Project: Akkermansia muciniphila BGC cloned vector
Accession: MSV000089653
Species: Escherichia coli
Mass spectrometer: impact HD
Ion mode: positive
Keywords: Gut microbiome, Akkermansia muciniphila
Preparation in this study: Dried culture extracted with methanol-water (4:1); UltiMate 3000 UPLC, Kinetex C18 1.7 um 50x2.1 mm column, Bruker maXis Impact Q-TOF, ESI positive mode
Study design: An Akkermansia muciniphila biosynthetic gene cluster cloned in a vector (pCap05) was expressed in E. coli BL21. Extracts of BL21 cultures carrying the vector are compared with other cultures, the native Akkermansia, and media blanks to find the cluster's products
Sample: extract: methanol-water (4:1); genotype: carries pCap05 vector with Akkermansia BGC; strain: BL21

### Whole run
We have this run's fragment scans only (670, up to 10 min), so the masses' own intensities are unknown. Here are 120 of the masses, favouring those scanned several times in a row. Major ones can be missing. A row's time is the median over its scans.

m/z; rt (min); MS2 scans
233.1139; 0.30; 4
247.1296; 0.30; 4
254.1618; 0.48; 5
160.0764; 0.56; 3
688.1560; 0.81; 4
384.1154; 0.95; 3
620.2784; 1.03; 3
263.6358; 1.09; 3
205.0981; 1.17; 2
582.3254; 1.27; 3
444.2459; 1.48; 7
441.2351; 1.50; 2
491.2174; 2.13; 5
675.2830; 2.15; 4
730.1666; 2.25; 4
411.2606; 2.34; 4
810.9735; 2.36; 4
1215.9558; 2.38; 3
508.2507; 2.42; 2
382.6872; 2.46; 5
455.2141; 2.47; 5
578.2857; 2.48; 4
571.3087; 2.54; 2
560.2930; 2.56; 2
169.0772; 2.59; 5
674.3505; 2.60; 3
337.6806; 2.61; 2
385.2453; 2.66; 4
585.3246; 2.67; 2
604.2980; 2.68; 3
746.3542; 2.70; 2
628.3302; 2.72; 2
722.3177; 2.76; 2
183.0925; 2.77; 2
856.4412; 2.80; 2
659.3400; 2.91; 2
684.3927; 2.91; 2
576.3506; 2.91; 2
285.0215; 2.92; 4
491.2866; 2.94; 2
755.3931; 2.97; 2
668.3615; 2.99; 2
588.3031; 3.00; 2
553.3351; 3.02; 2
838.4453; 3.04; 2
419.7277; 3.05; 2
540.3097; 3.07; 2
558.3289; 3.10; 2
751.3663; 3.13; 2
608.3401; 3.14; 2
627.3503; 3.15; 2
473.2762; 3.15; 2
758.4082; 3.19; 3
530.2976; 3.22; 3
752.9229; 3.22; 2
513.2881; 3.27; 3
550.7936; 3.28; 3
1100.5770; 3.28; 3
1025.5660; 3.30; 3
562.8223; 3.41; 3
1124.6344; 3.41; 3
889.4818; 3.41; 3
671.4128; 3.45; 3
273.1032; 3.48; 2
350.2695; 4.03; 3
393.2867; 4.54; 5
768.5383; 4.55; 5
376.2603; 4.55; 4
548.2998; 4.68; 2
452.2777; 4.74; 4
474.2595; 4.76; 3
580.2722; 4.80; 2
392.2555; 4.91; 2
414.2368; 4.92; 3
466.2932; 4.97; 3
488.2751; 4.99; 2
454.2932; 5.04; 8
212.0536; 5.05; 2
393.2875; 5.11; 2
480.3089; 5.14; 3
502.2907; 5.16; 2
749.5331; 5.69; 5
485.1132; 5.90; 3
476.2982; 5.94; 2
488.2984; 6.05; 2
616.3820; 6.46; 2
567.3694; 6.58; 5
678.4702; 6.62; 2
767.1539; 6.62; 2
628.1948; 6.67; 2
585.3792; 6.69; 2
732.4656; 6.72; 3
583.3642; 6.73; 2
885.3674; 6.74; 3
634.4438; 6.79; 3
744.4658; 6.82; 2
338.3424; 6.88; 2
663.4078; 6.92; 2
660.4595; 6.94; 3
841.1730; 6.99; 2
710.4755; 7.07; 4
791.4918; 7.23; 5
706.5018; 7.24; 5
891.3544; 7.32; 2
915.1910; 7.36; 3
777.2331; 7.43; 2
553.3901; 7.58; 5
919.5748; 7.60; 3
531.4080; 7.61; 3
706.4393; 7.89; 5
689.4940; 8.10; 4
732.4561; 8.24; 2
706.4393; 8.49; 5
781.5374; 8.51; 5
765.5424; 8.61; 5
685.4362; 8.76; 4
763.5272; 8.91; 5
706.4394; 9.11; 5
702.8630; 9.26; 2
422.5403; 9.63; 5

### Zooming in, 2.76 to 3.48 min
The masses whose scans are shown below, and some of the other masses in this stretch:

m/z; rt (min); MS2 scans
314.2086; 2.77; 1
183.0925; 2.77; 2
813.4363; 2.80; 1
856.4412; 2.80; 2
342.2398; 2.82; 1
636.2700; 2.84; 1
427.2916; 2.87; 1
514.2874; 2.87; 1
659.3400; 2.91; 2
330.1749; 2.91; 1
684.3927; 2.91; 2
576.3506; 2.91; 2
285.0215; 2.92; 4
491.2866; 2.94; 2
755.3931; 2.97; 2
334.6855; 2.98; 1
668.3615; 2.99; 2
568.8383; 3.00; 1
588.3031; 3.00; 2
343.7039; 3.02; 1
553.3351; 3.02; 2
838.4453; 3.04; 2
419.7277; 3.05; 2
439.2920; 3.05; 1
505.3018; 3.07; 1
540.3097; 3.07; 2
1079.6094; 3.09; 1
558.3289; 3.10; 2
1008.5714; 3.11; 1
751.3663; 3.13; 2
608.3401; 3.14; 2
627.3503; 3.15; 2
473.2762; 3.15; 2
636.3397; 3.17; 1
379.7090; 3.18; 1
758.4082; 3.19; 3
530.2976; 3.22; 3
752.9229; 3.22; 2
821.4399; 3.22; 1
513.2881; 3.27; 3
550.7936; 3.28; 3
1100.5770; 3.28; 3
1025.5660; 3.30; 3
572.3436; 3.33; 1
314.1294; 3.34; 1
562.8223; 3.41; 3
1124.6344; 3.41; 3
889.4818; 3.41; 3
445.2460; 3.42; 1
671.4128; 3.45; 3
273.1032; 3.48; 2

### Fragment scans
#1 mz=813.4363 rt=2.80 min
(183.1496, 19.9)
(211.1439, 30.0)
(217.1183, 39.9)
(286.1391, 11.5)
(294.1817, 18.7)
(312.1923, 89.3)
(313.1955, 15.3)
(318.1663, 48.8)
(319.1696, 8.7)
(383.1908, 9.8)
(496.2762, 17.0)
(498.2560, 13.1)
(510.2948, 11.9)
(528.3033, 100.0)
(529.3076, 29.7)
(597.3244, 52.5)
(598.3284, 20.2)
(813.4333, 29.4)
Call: Ion C36H61N8O13+, likely [M+H]+ of C36H60N8O13; structure open.
Peaks:
813.4333: C36H61N8O13+ precursor
183.1496: C10H19N2O+

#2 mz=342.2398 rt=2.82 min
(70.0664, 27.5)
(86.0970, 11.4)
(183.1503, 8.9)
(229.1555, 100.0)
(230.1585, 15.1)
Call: [M+H]+ of diprotin A (C17H31N3O4); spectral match. CCC(C)C(N)C(=O)N1CCCC1C(=O)NC(C(=O)O)C(C)CC Isomers are not excluded.
Peaks:
229.1555: C11H21N2O3+
183.1503: C10H19N2O+
86.0970: C5H12N+
70.0664: C4H8N+

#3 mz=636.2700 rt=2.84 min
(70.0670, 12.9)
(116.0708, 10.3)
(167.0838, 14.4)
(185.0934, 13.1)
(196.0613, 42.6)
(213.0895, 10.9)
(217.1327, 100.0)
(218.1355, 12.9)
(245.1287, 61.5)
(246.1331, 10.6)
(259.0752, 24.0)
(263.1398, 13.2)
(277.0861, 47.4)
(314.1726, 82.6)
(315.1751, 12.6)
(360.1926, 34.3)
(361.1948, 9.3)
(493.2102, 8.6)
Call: Ion C29H42N5O9S+, likely [M+H]+ of C29H41N5O9S; structure open.
Peaks:
493.2102: C26H29N4O6+
263.1398: C14H19N2O3+
213.0895: C9H13N2O4+
196.0613: C9H10NO4+
185.0934: C8H13N2O3+
116.0708: C5H10NO2+

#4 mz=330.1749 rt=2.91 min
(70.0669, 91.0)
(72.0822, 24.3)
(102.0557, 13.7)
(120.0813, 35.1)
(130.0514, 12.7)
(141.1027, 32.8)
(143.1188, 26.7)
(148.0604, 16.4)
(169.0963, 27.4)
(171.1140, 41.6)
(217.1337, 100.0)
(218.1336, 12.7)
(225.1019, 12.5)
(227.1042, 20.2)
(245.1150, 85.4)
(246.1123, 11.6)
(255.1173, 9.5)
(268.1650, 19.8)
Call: Small ions: 130.0514 C5H8NO3+, 120.0813 C8H10N+, 102.0557 C4H8NO2+, 72.0822 C4H10N+. Possible markers: 120.0813 (phenylalanine immonium). No confident formula. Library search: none.

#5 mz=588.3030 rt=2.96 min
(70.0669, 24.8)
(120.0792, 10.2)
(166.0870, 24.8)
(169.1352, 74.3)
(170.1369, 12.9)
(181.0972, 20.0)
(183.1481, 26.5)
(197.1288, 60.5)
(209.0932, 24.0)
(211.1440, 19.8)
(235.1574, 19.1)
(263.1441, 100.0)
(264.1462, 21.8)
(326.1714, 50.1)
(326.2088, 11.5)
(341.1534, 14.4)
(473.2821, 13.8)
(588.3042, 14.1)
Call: [M+H]+ of C29H41N5O8; probably CC(C)C(NC(=O)C1CCCN1)C(=O)NC(CCC(=O)O)C(=O)N1CCCC1C(=O)NC(Cc1ccccc1)C(=O)O or a near isomer.
Peaks:
588.3042: C29H42N5O8+ precursor
341.1534: C19H21N2O4+
326.2088: C16H28N3O4+
326.1714: C15H24N3O5+
263.1441: C19H19O+
235.1574: C12H19N4O+
211.1440: C9H17N5O+•
209.0932: C10H13N2O3+
169.1352: C9H17N2O+
166.0870: C9H12NO2+

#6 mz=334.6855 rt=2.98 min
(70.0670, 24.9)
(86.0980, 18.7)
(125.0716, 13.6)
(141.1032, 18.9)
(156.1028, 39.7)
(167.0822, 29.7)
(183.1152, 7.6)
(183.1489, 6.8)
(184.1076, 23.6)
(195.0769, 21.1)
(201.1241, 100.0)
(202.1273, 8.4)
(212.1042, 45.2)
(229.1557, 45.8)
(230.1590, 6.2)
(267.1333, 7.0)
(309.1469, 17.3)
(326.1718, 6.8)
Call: Small ions: 86.0980 C5H12N+. Possible markers: 86.0980 (leucine or isoleucine immonium). No confident formula. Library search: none.

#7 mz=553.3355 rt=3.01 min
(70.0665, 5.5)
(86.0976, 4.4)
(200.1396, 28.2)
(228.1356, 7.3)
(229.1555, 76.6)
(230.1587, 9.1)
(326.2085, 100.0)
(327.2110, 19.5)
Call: [M+H]+ of C26H44N6O7; a weak lead is CCC(C)C(NC(=O)C(N)CC(N)=O)C(=O)N1CCCC1C(=O)N1CCCC1C(=O)NC(CC(C)C)C(=O)O or something close to it.
Peaks:
326.2085: C16H28N3O4+
229.1555: C11H21N2O3+
228.1356: C10H18N3O3+
86.0976: C5H12N+
70.0665: C4H8N+

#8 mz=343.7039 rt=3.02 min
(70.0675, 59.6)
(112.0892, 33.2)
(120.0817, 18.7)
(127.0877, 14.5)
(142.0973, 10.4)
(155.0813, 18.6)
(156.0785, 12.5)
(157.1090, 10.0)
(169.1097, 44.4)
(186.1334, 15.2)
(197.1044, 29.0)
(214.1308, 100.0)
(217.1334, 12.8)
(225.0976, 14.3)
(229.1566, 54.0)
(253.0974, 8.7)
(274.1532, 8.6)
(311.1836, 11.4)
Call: Small ions: 127.0877 C6H11N2O+, 120.0817 C8H10N+. Possible markers: 120.0817 (phenylalanine immonium). No confident formula. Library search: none.

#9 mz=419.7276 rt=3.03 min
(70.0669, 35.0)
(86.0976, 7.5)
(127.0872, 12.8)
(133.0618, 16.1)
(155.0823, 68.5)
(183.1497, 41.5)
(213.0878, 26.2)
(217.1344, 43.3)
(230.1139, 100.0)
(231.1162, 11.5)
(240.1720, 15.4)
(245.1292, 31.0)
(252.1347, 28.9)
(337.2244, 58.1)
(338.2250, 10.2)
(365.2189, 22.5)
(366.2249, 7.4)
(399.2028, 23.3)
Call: Small ions: 86.0976 C5H12N+. No confident formula. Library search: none.

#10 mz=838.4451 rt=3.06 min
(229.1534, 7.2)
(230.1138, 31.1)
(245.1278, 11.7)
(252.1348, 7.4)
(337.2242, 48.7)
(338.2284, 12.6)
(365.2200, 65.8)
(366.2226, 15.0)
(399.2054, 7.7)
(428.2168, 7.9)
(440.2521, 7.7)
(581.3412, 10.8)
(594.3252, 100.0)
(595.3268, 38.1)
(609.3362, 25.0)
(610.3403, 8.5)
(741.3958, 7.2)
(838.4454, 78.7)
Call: [M+H]+ of C41H59N9O10; a weak lead is CCC(C)C(NC(=O)C1CCCN1C(=O)CNC(=O)C1CCCN1C(=O)C(Cc1ccccc1)NC(=O)C1CCCN1)C(=O)N1CCCC1C(=O)NC(CC(N)=O)C(=O)O or something close to it. Class: Peptidomimetics.
Peaks:
838.4454: C41H60N9O10+ precursor
741.3958: C36H53N8O9+ (C5H7NO lost)
245.1278: C10H13N8+

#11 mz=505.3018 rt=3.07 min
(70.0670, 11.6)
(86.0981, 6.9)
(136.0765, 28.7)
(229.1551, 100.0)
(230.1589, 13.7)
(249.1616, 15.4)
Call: [M+H]+ of C26H40N4O6; a weak lead is CCC(C)C(NC(=O)C1CCCN1C(=O)C(NC(=O)C(N)Cc1ccc(O)cc1)C(C)CC)C(=O)O or something close to it.
Peaks:
249.1616: C14H21N2O2+
229.1551: C11H21N2O3+
136.0765: C8H10NO+

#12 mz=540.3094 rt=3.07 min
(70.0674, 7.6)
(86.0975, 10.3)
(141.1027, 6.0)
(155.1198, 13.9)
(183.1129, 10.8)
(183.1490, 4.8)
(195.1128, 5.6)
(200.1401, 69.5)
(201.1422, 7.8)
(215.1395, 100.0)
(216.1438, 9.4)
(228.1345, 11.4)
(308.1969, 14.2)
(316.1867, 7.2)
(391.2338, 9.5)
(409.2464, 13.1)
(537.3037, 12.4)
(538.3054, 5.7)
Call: Small ions: 155.1198 C8H15N2O+, 86.0975 C5H12N+. No confident formula. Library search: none.

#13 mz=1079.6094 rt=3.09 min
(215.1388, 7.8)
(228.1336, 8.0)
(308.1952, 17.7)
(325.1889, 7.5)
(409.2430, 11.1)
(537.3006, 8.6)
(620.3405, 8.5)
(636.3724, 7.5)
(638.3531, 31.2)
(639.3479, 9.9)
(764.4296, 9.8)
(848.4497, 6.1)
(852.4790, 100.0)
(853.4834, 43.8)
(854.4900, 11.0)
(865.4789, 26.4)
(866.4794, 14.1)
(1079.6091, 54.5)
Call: [M+H]+ of C49H82N12O15; a weak lead is CCC(C)C(NC(=O)C(N)CC(N)=O)C(=O)N1CCCC1C(=O)N1CCCC1C(=O)NC(CC(C)C)C(=O)NC(C(=O)NC(CCC(N)=O)C(=O)NC(C(=O)N1CCCC1C(=O)NC(C(=O)O)C(C)C)C(C)O)C(C)O or something close to it. Class: Polypeptides.
Ranked candidates for C49H82N12O15 [M+H]+:
CCC(C)C(NC(=O)C(N)CC(N)=O)C(=O)N1CCCC1C(=O)N1CCCC1C(=O)NC(CC(C)C)C(=O)NC(C(=O)NC(CCC(N)=O)C(=O)NC(C(=O)N1CCCC1C(=O)NC(C(=O)O)C(C)C)C(C)O)C(C)O, p=0.23
none of these, p=0.77

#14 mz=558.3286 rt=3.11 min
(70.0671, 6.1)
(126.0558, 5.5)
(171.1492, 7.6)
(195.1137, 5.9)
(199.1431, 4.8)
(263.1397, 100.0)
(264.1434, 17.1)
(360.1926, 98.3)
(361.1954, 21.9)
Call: [M+H]+ of C29H43N5O6; probably CC(C)C(N)C(=O)NC(C(=O)N1CCCC1C(=O)N1CCCC1C(=O)NC(Cc1ccccc1)C(=O)O)C(C)C or a near isomer. Class: Polypeptides.
Peaks:
360.1926: C19H26N3O4+
263.1397: C14H19N2O3+
195.1137: C10H15N2O2+
126.0558: C6H8NO2+

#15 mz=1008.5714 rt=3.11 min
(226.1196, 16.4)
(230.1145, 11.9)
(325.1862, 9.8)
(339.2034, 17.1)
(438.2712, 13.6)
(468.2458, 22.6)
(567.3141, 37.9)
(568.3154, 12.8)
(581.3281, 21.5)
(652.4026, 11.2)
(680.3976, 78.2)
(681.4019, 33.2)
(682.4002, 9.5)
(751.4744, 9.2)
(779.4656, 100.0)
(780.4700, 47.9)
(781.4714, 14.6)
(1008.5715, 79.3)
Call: [M+H]+ of C46H77N11O14; a weak lead is CCC(C)C(NC(=O)C(CCC(=O)O)NC(=O)C(CC(C)C)NC(=O)C(CCC(N)=O)NC(=O)C1CCCN1C(=O)C(N)C(C)C)C(=O)NC(C(=O)N1CCCC1C(=O)NC(CC(N)=O)C(=O)O)C(C)C or something close to it.
Peaks:
1008.5715: C46H78N11O14+ precursor
230.1145: C9H16N3O4+
226.1196: C10H16N3O3+

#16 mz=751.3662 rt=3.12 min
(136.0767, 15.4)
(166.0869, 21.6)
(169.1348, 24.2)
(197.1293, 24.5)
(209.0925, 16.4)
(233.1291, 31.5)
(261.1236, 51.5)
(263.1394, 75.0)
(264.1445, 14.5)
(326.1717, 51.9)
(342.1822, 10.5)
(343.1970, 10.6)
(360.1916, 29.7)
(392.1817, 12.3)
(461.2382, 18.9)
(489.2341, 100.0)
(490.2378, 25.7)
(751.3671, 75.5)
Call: [M+H]+ of C38H50N6O10; probably CC(C)C(NC(=O)C1CCCN1C(=O)C(N)Cc1ccc(O)cc1)C(=O)NC(CCC(=O)O)C(=O)N1CCCC1C(=O)NC(Cc1ccccc1)C(=O)O or a near isomer. Class: Carboxylic acids and derivatives.
Peaks:
751.3671: C38H51N6O10+ precursor
489.2341: C19H33N6O9+
233.1291: C13H17N2O2+
209.0925: C10H13N2O3+
197.1293: C10H17N2O2+
169.1348: C9H17N2O+
166.0869: C9H12NO2+
136.0767: C8H10NO+

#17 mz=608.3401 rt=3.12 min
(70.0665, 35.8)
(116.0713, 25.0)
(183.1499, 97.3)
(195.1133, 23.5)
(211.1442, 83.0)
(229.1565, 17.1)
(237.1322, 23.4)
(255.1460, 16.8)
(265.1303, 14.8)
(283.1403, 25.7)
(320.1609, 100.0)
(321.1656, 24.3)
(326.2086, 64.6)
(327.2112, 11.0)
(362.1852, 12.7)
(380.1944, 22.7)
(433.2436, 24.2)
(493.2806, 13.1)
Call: Ion C28H46N7O8+, likely [M+H]+ of C28H45N7O8; structure open.
Peaks:
433.2436: C17H33N6O7+
380.1944: C17H26N5O5+
326.2086: C16H28N3O4+
237.1322: C6H17N6O4+
229.1565: C11H21N2O3+
195.1133: C10H15N2O2+
183.1499: C10H19N2O+
116.0713: C5H10NO2+
70.0665: C4H8N+

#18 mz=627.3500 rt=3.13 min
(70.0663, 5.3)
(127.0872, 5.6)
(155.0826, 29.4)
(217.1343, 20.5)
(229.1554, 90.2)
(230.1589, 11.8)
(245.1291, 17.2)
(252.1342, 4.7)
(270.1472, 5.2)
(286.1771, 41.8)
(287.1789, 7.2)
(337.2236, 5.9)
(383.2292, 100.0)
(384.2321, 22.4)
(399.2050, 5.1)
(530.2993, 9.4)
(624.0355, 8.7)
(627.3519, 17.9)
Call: [M+H]+ of C32H46N6O7; probably Isoleucine, L-prolyl-phenylalanyl-prolylglycyl-prolyl-, CCC(C)C(NC(=O)C1CCCN1C(=O)CNC(=O)C1CCCN1C(=O)C(Cc1ccccc1)NC(=O)C1CCCN1)C(=O)O or a near isomer. Class: Polypeptides.
Peaks:
627.3519: C32H47N6O7+ precursor
530.2993: C27H40N5O6+ (C5H7NO lost)
399.2050: C21H27N4O4+
286.1771: C13H24N3O4+
270.1472: C12H20N3O4+
245.1291: C14H17N2O2+
229.1554: C11H21N2O3+
217.1343: C13H17N2O+
155.0826: C7H11N2O2+
127.0872: C6H11N2O+
70.0663: C4H8N+

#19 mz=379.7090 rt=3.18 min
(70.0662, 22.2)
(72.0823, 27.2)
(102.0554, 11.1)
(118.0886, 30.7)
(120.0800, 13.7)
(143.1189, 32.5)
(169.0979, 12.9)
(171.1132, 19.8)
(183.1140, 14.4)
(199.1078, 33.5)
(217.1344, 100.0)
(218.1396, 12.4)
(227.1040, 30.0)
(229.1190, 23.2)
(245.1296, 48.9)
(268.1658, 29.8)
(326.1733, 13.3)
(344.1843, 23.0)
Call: Small ions: 102.0554 C4H8NO2+, 70.0662 C4H8N+. Possible markers: 70.0662 (proline immonium). No confident formula. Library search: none.

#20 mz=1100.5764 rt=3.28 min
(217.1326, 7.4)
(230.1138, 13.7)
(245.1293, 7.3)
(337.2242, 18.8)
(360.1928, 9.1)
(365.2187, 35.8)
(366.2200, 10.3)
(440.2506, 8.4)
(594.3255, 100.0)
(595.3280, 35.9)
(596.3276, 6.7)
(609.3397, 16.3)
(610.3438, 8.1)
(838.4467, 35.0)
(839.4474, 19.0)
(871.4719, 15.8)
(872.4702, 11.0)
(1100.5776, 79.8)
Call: Ion formula C55H78N11O13+; adduct and structure open. Class: Carboxylic acids and derivatives.
Peaks:
1100.5776: C55H78N11O13+ precursor
245.1293: C14H17N2O2+

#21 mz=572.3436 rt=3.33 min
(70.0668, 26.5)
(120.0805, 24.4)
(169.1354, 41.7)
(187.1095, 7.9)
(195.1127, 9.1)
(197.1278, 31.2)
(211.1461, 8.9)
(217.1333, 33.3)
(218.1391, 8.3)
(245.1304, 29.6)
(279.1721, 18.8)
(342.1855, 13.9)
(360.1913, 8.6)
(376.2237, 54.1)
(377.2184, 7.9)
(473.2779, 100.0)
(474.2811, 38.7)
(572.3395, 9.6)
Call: [M+H]+ of C30H45N5O6; a weak lead is CC(C)CC(NC(=O)C(Cc1ccccc1)NC(=O)C1CCCN1C(=O)C1CCCN1C(=O)C(N)C(C)C)C(=O)O or something close to it. Class: Polypeptides.
Peaks:
473.2779: C25H37N4O5+ (C5H9NO lost)
377.2184: C19H29N4O4+
360.1913: C14H26N5O6+
279.1721: C15H23N2O3+
245.1304: C14H17N2O2+
211.1461: C11H19N2O2+
197.1278: C8H15N5O+•
187.1095: C8H15N2O3+
169.1354: C9H17N2O+
120.0805: C8H10N+

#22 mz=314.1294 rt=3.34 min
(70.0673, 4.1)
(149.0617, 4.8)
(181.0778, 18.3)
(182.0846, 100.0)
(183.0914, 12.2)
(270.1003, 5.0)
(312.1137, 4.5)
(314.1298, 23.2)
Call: Tentatively 3-(9H-pyrido[3,4-b]indol-1-ylmethyl)-1,3-dihydroindol-2-one, O=C1Nc2ccccc2C1Cc1nccc2c1[nH]c1ccccc12 (C20H15N3O, [M+H]+).
Ranked candidates for C20H15N3O [M+H]+:
3-(9H-pyrido[3,4-b]indol-1-ylmethyl)-1,3-dihydroindol-2-one, O=C1Nc2ccccc2C1Cc1nccc2c1[nH]c1ccccc12, p=0.65
none of these, p=0.35
Peaks:
314.1298: C20H16N3O+ precursor
182.0846: C12H10N2+•
181.0778: C12H9N2+

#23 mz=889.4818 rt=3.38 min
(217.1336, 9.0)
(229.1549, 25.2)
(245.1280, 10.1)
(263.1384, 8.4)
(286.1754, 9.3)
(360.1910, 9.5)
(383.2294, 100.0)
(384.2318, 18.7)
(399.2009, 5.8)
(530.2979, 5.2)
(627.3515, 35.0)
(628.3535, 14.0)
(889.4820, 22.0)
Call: [M+H]+ of C46H64N8O10; a weak lead is CCC(C)C(NC(=O)C1CCCN1C(=O)CNC(=O)C1CCCN1C(=O)C(Cc1ccccc1)NC(=O)C1CCCN1C(=O)C(Cc1ccc(O)cc1)NC(=O)C(N)C(C)C)C(=O)O or something close to it. Class: Carboxylic acids and derivatives.
Ranked candidates for C46H64N8O10 [M+H]+:
CCC(C)C(NC(=O)C1CCCN1C(=O)CNC(=O)C1CCCN1C(=O)C(Cc1ccccc1)NC(=O)C1CCCN1C(=O)C(Cc1ccc(O)cc1)NC(=O)C(N)C(C)C)C(=O)O, p=0.38
none of these, p=0.62
Peaks:
889.4820: C46H65N8O10+ precursor
286.1754: C8H24N5O6+
245.1280: C10H13N8+

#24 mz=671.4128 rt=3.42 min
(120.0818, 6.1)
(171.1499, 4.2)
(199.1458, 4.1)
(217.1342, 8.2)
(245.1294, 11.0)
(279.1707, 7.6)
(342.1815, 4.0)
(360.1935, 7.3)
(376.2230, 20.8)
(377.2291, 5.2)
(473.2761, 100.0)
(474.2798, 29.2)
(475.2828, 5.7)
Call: [M+H]+ of C35H54N6O7; a weak lead is CC(C)CC(NC(=O)C(Cc1ccccc1)NC(=O)C1CCCN1C(=O)C1CCCN1C(=O)C(NC(=O)C(N)C(C)C)C(C)C)C(=O)O or something close to it. Class: Polypeptides.
Peaks:
360.1935: C19H26N3O4+
245.1294: C14H17N2O2+
217.1342: C13H17N2O+
199.1458: C10H19N2O2+
171.1499: C9H19N2O+
120.0818: C8H10N+

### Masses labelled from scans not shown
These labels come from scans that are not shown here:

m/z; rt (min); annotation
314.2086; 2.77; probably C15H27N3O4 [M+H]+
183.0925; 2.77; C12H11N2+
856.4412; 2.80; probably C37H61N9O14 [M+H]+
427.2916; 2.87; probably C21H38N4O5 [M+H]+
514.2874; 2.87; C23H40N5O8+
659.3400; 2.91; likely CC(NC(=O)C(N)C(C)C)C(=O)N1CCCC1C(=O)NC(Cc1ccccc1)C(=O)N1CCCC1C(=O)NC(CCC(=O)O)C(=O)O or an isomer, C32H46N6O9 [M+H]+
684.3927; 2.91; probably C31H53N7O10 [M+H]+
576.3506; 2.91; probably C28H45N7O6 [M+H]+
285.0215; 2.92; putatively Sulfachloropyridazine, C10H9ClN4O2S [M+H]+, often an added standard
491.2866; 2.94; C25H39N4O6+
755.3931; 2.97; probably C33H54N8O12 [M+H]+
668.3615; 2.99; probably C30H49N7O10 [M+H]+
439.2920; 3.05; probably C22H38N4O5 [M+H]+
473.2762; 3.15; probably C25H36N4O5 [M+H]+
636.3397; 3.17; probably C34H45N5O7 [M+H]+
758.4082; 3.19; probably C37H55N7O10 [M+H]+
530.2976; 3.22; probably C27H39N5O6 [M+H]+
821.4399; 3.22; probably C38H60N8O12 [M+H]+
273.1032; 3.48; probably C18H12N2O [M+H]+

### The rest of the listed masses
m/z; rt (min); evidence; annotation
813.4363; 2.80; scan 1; probably C36H60N8O13 [M+H]+
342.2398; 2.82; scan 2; putatively diprotin A or an isomer, C17H31N3O4 [M+H]+
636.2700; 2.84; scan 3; probably C29H41N5O9S [M+H]+
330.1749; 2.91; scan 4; no label
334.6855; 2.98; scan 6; no label
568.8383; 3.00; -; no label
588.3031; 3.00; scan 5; likely CC(C)C(NC(=O)C1CCCN1)C(=O)NC(CCC(=O)O)C(=O)N1CCCC1C(=O)NC(Cc1ccccc1)C(=O)O or an isomer, C29H41N5O8 [M+H]+
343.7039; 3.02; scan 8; no label
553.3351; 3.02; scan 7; tentatively CCC(C)C(NC(=O)C(N)CC(N)=O)C(=O)N1CCCC1C(=O)N1CCCC1C(=O)NC(CC(C)C)C(=O)O or an isomer, C26H44N6O7 [M+H]+
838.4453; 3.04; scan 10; tentatively CCC(C)C(NC(=O)C1CCCN1C(=O)CNC(=O)C1CCCN1C(=O)C(Cc1ccccc1)NC(=O)C1CCCN1)C(=O)N1CCCC1C(=O)NC(CC(N)=O)C(=O)O or an isomer, C41H59N9O10 [M+H]+
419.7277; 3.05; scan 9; no label
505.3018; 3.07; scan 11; tentatively CCC(C)C(NC(=O)C1CCCN1C(=O)C(NC(=O)C(N)Cc1ccc(O)cc1)C(C)CC)C(=O)O or an isomer, C26H40N4O6 [M+H]+
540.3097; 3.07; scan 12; no label
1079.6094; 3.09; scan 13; tentatively CCC(C)C(NC(=O)C(N)CC(N)=O)C(=O)N1CCCC1C(=O)N1CCCC1C(=O)NC(CC(C)C)C(=O)NC(C(=O)NC(CCC(N)=O)C(=O)NC(C(=O)N1CCCC1C(=O)NC(C(=O)O)C(C)C)C(C)O)C(C)O or an isomer, C49H82N12O15 [M+H]+
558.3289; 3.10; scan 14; likely CC(C)C(N)C(=O)NC(C(=O)N1CCCC1C(=O)N1CCCC1C(=O)NC(Cc1ccccc1)C(=O)O)C(C)C or an isomer, C29H43N5O6 [M+H]+
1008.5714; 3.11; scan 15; tentatively CCC(C)C(NC(=O)C(CCC(=O)O)NC(=O)C(CC(C)C)NC(=O)C(CCC(N)=O)NC(=O)C1CCCN1C(=O)C(N)C(C)C)C(=O)NC(C(=O)N1CCCC1C(=O)NC(CC(N)=O)C(=O)O)C(C)C or an isomer, C46H77N11O14 [M+H]+
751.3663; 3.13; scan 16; likely CC(C)C(NC(=O)C1CCCN1C(=O)C(N)Cc1ccc(O)cc1)C(=O)NC(CCC(=O)O)C(=O)N1CCCC1C(=O)NC(Cc1ccccc1)C(=O)O or an isomer, C38H50N6O10 [M+H]+
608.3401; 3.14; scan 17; probably C28H45N7O8 [M+H]+
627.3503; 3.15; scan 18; likely Isoleucine, L-prolyl-phenylalanyl-prolylglycyl-prolyl- or an isomer, C32H46N6O7 [M+H]+
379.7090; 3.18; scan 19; no label
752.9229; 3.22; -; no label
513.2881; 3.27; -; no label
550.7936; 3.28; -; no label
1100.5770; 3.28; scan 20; C55H78N11O13+
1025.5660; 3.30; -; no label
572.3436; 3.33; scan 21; tentatively CC(C)CC(NC(=O)C(Cc1ccccc1)NC(=O)C1CCCN1C(=O)C1CCCN1C(=O)C(N)C(C)C)C(=O)O or an isomer, C30H45N5O6 [M+H]+
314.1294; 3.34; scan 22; tentatively 3-(9H-pyrido[3,4-b]indol-1-ylmethyl)-1,3-dihydroindol-2-one, C20H15N3O [M+H]+
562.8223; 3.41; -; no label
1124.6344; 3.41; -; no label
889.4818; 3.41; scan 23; tentatively CCC(C)C(NC(=O)C1CCCN1C(=O)CNC(=O)C1CCCN1C(=O)C(Cc1ccccc1)NC(=O)C1CCCN1C(=O)C(Cc1ccc(O)cc1)NC(=O)C(N)C(C)C)C(=O)O or an isomer, C46H64N8O10 [M+H]+
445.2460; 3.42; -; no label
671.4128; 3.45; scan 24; tentatively CC(C)CC(NC(=O)C(Cc1ccccc1)NC(=O)C1CCCN1C(=O)C1CCCN1C(=O)C(NC(=O)C(N)C(C)C)C(C)C)C(=O)O or an isomer, C35H54N6O7 [M+H]+